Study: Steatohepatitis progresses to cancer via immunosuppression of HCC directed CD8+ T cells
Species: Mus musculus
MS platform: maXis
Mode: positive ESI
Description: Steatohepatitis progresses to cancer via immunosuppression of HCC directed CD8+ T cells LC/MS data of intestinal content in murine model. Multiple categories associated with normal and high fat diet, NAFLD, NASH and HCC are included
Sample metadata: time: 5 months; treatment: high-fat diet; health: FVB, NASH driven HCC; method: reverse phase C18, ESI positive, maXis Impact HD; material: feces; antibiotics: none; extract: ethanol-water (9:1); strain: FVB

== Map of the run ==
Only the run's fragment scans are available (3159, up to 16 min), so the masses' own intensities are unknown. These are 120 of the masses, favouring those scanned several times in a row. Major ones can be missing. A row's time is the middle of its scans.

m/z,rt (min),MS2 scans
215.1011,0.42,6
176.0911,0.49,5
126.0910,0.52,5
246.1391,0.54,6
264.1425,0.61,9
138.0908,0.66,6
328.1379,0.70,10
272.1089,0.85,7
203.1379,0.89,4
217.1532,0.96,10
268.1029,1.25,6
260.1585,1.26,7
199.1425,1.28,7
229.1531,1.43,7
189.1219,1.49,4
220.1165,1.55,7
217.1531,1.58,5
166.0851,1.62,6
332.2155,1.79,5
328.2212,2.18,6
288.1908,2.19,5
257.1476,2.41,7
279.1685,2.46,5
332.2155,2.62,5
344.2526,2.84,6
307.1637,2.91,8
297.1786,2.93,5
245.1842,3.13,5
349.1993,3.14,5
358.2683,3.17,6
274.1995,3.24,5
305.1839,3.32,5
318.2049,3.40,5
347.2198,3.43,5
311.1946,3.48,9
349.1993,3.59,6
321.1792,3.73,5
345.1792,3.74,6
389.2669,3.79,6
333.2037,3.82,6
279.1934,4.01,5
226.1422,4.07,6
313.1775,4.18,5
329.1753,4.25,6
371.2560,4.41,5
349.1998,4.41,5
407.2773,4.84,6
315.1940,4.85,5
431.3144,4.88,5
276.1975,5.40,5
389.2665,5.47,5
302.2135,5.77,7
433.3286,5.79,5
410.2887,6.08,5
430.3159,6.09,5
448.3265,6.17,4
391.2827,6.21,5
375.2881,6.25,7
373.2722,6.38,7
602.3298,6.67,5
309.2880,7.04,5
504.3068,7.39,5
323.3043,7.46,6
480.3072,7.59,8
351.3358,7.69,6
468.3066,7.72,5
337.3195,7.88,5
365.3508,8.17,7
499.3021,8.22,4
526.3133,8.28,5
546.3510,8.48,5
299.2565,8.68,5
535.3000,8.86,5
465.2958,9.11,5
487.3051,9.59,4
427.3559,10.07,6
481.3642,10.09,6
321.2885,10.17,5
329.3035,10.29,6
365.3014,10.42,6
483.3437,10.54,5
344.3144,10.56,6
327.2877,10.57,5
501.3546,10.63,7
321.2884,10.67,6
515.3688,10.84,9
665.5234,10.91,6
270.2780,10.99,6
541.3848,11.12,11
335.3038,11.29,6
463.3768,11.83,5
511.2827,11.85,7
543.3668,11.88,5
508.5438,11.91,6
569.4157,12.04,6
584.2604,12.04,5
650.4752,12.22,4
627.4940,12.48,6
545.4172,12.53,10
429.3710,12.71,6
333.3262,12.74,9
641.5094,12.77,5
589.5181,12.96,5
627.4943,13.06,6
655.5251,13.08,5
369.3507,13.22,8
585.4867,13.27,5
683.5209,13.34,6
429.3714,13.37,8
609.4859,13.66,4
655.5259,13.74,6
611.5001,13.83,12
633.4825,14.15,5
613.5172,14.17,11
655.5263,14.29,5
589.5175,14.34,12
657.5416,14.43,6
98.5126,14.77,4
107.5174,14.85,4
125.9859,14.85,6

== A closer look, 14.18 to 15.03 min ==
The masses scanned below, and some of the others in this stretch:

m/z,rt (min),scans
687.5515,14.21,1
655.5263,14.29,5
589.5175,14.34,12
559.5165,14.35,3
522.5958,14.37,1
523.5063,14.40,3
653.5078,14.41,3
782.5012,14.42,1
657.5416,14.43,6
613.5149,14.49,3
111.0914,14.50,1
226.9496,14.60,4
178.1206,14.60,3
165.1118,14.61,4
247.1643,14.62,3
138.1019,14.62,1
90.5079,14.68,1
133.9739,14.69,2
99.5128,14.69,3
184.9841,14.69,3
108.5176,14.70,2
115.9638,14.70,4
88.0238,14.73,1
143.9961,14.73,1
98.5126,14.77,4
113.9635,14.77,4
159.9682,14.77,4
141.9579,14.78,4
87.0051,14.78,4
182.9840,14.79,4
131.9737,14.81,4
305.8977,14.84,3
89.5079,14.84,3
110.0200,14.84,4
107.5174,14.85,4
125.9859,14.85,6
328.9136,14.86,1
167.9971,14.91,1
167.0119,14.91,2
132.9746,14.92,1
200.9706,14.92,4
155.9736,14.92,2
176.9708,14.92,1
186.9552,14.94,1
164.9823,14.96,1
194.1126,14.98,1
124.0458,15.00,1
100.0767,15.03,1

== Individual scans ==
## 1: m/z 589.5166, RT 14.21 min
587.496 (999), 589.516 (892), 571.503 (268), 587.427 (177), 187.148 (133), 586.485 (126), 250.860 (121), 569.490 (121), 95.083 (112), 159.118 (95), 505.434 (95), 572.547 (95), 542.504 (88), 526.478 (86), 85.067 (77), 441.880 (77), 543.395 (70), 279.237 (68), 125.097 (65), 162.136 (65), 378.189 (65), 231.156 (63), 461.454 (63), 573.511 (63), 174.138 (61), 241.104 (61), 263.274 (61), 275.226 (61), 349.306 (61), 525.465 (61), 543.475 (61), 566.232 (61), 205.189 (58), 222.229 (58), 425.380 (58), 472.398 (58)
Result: Best ion formula, uncertain: C36H70NaO4+. This ion alone may not settle the call.

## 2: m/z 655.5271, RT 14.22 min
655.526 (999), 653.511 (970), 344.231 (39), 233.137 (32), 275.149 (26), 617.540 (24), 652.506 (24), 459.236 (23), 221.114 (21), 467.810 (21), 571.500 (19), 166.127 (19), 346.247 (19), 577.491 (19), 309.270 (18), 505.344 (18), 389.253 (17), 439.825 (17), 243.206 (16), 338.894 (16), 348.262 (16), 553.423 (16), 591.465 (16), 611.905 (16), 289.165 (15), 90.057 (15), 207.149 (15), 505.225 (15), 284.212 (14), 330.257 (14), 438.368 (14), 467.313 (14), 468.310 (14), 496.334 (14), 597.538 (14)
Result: Best ion formula, uncertain: C40H72NaO5+. This scan alone may not settle the call.

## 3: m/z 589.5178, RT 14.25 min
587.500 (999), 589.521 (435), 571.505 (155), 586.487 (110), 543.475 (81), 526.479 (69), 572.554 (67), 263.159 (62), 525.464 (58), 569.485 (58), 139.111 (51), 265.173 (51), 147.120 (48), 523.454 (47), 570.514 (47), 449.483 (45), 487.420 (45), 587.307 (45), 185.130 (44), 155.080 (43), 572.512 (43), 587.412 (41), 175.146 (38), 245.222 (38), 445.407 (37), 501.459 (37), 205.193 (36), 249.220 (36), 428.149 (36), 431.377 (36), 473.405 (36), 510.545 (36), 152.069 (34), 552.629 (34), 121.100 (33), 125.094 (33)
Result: Best ion formula, uncertain: C36H70NaO4+. This ion alone may not settle the call.

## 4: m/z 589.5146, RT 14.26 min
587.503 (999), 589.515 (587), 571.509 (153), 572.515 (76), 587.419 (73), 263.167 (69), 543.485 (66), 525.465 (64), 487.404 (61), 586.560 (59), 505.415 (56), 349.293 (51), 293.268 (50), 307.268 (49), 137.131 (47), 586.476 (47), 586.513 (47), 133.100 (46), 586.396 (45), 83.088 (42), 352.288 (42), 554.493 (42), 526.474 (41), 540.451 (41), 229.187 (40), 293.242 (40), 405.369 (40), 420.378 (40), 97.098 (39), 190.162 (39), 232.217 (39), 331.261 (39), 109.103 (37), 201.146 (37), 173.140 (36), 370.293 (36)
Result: Best ion formula, uncertain: C38H69O4+. This scan alone may not settle the call.

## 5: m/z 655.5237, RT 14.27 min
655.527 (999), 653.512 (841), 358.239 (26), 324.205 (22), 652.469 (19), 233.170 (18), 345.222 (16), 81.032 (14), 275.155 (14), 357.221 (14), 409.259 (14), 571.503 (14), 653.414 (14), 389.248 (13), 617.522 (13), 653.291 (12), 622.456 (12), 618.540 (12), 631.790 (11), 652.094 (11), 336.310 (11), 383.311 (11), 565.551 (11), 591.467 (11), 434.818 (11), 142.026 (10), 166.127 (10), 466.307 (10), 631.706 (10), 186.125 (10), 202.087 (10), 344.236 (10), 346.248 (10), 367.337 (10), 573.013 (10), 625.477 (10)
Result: Best ion formula, uncertain: C40H72NaO5+. This scan alone may not settle the call.

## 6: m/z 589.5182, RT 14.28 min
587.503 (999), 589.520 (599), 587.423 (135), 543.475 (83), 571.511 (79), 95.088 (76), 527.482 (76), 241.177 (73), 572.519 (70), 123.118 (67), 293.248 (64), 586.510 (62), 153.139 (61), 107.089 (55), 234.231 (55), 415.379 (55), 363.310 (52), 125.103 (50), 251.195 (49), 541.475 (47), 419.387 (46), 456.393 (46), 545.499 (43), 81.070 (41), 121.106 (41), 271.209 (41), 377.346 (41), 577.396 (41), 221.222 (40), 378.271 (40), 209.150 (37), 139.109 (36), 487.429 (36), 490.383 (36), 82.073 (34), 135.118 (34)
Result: Best ion formula, uncertain: C38H69O4+.

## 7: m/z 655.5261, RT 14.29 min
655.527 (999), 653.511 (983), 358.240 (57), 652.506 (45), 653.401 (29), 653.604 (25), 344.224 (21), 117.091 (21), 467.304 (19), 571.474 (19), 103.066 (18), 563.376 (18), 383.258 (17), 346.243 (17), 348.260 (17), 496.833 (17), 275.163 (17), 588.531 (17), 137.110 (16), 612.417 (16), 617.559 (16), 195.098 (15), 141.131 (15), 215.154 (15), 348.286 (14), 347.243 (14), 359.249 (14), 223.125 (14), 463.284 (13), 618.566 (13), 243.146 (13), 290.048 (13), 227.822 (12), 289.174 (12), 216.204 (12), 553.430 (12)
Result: Best ion formula, uncertain: C40H72NaO5+. This scan alone may not settle the call.

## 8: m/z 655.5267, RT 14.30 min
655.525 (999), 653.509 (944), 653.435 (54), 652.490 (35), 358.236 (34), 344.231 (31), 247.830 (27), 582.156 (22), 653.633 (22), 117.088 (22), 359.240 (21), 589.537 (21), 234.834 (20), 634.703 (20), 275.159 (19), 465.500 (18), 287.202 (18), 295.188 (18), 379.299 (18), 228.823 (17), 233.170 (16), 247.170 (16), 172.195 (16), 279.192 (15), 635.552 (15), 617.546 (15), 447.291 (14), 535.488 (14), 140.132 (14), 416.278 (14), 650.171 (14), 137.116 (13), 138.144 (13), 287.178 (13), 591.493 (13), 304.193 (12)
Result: Best ion formula, uncertain: C40H72NaO5+. This scan alone may not settle the call.

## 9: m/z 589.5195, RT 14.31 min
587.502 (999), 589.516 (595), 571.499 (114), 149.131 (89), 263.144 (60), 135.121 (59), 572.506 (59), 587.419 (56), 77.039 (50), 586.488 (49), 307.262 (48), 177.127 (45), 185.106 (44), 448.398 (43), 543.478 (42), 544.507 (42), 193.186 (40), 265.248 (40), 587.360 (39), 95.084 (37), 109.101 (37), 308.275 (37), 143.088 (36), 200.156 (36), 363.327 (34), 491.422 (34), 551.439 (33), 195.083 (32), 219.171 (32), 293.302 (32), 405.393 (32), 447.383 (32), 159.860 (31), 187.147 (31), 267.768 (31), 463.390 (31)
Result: Best ion formula, uncertain: C38H69O4+. This scan alone may not settle the call.

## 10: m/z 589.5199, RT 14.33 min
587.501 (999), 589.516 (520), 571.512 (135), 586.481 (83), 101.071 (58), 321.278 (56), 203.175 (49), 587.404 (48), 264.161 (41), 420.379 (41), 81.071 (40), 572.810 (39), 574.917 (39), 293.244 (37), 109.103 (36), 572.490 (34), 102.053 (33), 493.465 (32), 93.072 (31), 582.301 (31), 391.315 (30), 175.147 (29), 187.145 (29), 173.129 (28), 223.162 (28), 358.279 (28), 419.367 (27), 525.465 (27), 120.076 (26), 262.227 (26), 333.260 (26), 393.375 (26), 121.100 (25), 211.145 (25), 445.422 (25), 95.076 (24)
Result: Best ion formula, uncertain: C38H69O4+. This scan alone may not settle the call.

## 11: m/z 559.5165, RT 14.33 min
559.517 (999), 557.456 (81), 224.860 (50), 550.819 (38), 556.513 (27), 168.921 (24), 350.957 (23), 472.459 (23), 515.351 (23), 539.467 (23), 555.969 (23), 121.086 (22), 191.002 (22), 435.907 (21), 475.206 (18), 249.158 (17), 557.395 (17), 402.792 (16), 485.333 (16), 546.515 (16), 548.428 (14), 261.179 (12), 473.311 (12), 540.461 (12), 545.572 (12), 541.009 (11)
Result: Best ion formula, uncertain: C34H68N2NaO2+. This ion alone may not settle the call.

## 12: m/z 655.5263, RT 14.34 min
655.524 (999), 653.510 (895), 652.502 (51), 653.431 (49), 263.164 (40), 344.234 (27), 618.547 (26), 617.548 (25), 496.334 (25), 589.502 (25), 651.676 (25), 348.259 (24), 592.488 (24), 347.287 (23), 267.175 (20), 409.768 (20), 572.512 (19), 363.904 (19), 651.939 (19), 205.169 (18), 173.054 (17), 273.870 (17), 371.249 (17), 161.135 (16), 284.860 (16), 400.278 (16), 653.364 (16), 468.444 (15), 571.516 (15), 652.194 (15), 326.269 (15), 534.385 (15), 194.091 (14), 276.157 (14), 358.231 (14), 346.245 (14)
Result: Best ion formula, uncertain: C40H72NaO5+. This scan alone may not settle the call.

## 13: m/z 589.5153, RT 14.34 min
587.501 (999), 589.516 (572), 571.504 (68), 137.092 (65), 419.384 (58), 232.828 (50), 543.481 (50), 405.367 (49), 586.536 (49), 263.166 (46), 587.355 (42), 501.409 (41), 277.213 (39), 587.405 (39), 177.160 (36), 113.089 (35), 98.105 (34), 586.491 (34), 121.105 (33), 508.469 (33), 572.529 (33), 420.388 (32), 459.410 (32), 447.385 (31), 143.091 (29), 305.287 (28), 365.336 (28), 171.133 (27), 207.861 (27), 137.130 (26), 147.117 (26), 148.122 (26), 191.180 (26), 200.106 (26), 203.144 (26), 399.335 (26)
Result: Best ion formula, uncertain: C38H69O4+.

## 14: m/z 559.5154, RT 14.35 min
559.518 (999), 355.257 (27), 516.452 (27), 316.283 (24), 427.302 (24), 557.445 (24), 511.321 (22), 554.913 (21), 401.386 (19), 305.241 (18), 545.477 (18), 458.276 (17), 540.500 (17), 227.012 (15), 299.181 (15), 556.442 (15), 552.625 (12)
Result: Best ion formula, uncertain: C34H68N2NaO2+. This ion alone may not settle the call.

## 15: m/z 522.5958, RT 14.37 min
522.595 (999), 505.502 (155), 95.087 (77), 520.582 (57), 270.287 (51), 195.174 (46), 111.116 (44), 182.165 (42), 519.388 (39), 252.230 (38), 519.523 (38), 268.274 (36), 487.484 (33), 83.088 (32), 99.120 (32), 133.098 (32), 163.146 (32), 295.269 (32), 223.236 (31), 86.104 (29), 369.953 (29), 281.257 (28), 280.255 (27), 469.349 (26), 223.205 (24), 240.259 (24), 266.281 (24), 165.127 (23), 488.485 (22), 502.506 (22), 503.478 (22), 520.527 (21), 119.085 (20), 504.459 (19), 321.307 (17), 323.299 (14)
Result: Fragments with one fitting formula: 119.085 C9H11+, 111.116 C8H15+.

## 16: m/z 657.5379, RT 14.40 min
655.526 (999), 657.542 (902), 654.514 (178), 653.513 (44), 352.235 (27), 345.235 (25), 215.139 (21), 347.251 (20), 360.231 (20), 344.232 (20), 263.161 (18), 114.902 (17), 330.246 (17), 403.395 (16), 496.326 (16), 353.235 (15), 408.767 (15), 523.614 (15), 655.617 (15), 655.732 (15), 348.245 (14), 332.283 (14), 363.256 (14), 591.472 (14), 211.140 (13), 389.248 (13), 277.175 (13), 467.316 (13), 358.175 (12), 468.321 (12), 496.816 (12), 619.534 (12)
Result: Best ion formula, uncertain: C46H73S+. This scan alone may not settle the call.

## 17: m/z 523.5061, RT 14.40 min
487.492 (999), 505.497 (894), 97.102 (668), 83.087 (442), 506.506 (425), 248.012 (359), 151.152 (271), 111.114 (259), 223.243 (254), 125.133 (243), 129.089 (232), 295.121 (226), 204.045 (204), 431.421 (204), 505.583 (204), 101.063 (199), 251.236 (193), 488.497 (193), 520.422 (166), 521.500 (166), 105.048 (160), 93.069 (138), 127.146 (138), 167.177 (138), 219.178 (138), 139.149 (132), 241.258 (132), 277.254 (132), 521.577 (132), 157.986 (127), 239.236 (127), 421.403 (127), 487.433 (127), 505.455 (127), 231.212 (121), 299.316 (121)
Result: Best ion formula, uncertain: C34H67O3+.

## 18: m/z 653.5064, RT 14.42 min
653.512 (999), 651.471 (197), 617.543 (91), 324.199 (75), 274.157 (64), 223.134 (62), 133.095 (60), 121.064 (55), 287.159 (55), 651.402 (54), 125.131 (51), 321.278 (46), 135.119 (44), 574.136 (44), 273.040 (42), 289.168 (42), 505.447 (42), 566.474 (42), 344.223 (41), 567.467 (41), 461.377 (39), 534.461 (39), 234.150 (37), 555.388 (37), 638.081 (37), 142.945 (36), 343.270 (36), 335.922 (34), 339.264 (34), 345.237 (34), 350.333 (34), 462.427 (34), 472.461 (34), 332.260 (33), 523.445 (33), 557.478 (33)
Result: Best ion formula, uncertain: C40H70NaO5+. This ion alone may not settle the call.

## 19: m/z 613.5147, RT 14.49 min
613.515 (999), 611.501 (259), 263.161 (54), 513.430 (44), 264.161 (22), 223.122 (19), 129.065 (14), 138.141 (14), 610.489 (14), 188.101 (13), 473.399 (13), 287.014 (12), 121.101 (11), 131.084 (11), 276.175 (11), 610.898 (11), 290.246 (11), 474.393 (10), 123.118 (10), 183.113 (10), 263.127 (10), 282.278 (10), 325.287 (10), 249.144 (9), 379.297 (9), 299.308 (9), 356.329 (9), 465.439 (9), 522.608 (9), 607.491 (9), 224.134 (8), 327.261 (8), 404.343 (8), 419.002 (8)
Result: Best ion formula, uncertain: C40H69O4+. This scan alone may not settle the call.

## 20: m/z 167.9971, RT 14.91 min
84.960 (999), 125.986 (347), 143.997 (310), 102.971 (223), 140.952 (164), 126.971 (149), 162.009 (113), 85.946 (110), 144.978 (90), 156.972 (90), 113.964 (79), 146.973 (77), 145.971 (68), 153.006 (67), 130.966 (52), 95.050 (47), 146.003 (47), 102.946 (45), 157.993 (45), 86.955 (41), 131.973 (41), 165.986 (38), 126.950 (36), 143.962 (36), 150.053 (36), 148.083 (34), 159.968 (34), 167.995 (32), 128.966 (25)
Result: Reads as inorganic or metal-containing ion. Estimated probability 0.80.

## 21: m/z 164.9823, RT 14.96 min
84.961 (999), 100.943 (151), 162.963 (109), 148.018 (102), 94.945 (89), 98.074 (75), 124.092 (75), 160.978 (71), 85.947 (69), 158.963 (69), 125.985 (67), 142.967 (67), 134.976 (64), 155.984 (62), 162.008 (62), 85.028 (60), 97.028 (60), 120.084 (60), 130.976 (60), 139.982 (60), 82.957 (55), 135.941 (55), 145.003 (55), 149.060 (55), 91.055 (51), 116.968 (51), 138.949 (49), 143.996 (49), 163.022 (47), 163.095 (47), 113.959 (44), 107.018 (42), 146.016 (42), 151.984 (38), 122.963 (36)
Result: No confident match or formula.

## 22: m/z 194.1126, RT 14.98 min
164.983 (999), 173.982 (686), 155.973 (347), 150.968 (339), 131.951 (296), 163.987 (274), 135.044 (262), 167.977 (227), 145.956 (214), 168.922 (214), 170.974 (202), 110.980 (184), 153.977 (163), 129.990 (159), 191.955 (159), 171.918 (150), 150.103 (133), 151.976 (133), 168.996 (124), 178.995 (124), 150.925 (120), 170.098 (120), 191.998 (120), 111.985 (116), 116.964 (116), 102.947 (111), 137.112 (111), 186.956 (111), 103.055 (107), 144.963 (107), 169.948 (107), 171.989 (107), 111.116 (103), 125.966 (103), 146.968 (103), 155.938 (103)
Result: Fragments with one fitting formula: 111.116 C8H15+.

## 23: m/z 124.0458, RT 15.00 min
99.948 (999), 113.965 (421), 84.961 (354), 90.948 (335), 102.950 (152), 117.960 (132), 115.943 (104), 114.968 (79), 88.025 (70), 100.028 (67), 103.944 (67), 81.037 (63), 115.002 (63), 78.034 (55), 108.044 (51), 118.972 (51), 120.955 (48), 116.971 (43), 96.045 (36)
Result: No confident match or formula.

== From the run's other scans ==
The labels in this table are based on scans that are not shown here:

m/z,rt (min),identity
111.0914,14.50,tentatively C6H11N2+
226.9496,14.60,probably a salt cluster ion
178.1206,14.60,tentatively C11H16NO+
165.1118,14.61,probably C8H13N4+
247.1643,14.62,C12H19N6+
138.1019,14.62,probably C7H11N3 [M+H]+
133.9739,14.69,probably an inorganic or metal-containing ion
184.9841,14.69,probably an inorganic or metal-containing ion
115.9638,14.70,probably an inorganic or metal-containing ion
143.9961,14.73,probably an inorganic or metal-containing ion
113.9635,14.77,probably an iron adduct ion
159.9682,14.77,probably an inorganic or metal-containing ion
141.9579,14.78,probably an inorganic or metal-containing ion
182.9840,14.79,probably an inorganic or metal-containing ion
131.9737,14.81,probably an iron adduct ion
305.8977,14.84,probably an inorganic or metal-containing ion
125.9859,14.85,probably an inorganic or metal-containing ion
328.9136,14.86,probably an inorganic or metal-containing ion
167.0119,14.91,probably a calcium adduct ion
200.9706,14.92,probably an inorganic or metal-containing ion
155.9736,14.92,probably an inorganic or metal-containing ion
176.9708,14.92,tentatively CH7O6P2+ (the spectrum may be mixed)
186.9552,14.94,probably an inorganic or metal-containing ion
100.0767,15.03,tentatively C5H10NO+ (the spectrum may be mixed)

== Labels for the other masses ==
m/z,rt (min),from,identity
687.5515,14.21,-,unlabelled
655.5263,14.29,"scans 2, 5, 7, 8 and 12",tentatively C40H72NaO5+
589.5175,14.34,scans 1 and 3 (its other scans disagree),tentatively C36H70NaO4+
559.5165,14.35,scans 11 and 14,tentatively C34H68N2NaO2+
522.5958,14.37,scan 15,unlabelled
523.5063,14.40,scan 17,tentatively C34H67O3+
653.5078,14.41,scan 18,tentatively C40H70NaO5+
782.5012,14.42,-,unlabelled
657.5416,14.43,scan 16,tentatively C46H73S+
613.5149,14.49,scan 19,tentatively C40H69O4+
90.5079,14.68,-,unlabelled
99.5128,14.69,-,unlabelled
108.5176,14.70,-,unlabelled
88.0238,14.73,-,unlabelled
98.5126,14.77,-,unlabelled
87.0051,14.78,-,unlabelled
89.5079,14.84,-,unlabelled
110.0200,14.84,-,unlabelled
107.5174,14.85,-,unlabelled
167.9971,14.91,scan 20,probably an inorganic or metal-containing ion
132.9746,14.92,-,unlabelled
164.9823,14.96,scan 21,unlabelled
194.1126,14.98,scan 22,unlabelled
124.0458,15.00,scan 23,unlabelled